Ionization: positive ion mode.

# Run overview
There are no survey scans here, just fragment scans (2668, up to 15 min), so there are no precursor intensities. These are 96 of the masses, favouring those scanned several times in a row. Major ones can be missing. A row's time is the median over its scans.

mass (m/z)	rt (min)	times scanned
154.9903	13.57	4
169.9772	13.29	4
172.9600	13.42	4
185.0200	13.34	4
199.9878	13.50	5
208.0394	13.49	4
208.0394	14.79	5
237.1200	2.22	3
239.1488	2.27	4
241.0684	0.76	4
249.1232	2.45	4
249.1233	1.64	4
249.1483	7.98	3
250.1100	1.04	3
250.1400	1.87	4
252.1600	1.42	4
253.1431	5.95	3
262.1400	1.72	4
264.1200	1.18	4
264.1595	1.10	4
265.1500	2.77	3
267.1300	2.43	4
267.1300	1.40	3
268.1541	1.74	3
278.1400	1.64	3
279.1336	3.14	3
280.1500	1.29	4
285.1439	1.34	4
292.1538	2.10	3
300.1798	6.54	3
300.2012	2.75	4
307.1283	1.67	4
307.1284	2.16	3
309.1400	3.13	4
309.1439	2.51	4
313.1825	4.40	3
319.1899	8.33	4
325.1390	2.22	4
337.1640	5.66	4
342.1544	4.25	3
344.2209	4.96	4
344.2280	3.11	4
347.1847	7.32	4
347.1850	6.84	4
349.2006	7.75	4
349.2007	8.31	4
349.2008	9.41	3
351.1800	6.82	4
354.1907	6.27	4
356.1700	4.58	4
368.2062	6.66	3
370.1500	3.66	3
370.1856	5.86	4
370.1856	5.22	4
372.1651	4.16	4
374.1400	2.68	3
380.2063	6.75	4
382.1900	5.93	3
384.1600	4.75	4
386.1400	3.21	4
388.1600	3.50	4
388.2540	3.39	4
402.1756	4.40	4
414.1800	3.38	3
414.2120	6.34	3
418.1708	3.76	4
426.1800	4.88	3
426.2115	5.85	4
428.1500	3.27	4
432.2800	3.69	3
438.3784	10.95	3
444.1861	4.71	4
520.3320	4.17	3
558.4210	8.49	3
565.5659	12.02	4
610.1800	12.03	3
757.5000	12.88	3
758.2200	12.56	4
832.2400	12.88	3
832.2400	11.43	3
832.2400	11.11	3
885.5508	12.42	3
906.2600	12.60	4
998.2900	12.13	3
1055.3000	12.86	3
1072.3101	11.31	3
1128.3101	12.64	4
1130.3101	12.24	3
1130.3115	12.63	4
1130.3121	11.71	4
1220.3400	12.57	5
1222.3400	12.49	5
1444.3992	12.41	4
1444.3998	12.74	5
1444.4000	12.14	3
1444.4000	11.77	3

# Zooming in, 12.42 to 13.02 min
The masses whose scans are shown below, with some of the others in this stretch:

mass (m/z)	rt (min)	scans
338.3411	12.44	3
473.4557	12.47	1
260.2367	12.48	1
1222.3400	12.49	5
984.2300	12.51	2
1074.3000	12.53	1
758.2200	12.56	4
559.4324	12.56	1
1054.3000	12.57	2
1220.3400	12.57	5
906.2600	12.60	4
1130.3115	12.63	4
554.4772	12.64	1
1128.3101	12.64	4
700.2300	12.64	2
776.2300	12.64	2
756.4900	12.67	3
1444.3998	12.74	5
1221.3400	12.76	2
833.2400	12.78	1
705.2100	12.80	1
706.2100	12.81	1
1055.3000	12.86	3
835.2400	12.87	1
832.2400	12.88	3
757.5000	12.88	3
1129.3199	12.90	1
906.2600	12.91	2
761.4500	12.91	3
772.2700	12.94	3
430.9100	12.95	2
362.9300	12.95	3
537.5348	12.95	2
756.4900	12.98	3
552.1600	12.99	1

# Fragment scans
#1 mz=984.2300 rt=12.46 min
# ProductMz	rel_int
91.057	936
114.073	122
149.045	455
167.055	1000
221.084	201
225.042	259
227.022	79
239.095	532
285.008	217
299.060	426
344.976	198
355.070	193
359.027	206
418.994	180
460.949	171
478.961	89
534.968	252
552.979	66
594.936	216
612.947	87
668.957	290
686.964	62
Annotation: Likely siloxane background ion. Confidence 0.95.

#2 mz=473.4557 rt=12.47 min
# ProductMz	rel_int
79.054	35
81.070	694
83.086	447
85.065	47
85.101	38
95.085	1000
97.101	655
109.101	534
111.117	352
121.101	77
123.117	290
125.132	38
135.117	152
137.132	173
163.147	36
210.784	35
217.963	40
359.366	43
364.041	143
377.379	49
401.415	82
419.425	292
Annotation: Ion C29H61O4+, likely [M+H]+ of C29H60O4; structure open. Confidence 0.99.
Peaks:
  81.070: C6H9+
  83.086: C6H11+
  85.065: C5H9O+
  95.085: C7H11+
  97.101: C7H13+
  109.101: C8H13+
  111.117: C8H15+
  121.101: C9H13+
  123.117: C9H15+
  135.117: C10H15+
  137.132: C10H17+
  359.366: C26H47+
  401.415: C29H53+
  419.425: C29H55O+

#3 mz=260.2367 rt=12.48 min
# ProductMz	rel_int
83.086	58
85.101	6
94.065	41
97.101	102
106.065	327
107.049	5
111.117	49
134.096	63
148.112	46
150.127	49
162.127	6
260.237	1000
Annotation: Ion formula C18H30N+; adduct and structure open. Confidence 0.99.
Peaks:
  83.086: C6H11+
  94.065: C6H8N+
  97.101: C7H13+
  106.065: C7H8N+
  111.117: C8H15+
  134.096: C9H12N+
  148.112: C10H14N+
  150.127: C10H16N+
  260.237: precursor

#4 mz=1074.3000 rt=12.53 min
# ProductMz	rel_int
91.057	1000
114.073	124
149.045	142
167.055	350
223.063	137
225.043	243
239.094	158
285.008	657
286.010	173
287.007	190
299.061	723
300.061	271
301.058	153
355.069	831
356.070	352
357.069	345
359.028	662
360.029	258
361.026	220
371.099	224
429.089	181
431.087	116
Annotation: Likely siloxane background ion. Confidence 0.95.

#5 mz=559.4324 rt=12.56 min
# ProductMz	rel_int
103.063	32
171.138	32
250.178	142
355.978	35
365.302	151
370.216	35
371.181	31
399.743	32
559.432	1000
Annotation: Ion formula C33H60NaO5+; adduct and structure open. This ion alone may not settle the call. Confidence 0.92.
Peaks:
  171.138: C10H19O2+
  365.302: C21H42NaO3+
  559.432: precursor

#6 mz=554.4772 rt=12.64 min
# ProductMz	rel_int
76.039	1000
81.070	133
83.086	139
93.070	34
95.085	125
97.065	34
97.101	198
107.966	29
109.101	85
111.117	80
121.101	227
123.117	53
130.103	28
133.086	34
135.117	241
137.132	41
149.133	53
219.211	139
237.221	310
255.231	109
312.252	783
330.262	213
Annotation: Ion formula C33H64NO5+; adduct and structure open. Confidence 1.00.
Peaks:
  76.039: C2H6NO2+
  81.070: C6H9+
  83.086: C6H11+
  95.085: C7H11+
  97.101: C7H13+
  109.101: C8H13+
  111.117: C8H15+
  121.101: C9H13+
  123.117: C9H15+
  135.117: C10H15+
  137.132: C10H17+
  149.133: C11H17+
  219.211: C16H27+
  237.221: C16H29O+
  255.231: C16H31O2+
  312.252: C18H34NO3+
  330.262: C18H36NO4+

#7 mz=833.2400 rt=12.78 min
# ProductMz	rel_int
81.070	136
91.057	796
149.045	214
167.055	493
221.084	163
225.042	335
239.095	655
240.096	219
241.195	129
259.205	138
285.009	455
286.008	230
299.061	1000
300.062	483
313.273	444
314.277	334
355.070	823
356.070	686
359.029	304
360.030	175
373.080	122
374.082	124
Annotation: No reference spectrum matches. No confident formula. Small ions: 81.070 C6H9+.

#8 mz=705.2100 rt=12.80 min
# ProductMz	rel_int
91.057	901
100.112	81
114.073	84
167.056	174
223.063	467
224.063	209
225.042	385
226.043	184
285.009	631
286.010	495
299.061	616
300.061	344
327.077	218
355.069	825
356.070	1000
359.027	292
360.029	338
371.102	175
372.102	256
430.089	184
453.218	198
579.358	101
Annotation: Likely siloxane background ion. Confidence 0.95.

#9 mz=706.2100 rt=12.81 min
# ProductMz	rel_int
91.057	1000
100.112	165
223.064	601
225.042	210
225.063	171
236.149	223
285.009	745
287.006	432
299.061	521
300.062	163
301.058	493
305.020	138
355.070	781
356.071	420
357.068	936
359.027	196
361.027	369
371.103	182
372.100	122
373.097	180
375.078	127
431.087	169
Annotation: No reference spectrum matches. No confident formula. Small ions: 100.112 C6H14N+.

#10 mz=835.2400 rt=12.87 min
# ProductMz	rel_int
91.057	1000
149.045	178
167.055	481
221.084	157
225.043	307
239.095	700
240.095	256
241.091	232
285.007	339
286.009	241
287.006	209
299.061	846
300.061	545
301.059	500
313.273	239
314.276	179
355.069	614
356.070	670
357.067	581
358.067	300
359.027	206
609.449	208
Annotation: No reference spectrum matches. No confident formula.

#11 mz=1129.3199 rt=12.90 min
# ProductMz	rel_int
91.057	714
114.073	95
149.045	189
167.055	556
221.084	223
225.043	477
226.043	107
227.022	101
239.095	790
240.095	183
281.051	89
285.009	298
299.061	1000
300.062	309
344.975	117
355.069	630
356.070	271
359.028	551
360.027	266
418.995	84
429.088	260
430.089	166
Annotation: Likely siloxane background ion. Confidence 0.95.

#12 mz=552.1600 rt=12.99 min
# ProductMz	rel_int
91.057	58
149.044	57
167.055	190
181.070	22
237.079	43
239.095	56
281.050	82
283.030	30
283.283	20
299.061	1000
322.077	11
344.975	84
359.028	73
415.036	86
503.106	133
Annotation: Likely siloxane background ion. Confidence 0.95.

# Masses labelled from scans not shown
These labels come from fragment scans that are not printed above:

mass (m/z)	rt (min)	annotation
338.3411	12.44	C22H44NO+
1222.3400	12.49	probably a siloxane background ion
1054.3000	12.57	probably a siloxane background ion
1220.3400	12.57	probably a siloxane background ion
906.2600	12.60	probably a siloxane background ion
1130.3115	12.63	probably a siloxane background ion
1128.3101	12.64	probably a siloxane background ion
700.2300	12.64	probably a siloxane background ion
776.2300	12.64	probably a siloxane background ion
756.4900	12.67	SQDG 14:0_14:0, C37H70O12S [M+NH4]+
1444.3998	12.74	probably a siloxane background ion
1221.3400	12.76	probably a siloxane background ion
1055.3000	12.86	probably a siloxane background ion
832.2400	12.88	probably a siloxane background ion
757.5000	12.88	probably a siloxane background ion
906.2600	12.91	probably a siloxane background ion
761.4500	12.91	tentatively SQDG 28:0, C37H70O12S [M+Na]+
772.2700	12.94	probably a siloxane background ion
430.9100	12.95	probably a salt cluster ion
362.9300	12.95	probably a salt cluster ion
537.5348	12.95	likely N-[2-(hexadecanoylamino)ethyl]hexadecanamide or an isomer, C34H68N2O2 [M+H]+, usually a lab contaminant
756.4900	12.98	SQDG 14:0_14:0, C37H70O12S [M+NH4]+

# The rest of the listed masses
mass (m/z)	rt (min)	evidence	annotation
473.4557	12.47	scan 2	probably C29H60O4 [M+H]+
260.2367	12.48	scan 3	C18H30N+
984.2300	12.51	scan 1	probably a siloxane background ion
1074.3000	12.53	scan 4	probably a siloxane background ion
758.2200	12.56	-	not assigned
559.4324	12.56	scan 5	probably C33H60NaO5+
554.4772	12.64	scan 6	C33H64NO5+
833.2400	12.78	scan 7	not assigned
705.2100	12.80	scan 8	probably a siloxane background ion
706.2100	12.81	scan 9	not assigned
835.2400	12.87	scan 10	not assigned
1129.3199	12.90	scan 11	probably a siloxane background ion
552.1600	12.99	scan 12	probably a siloxane background ion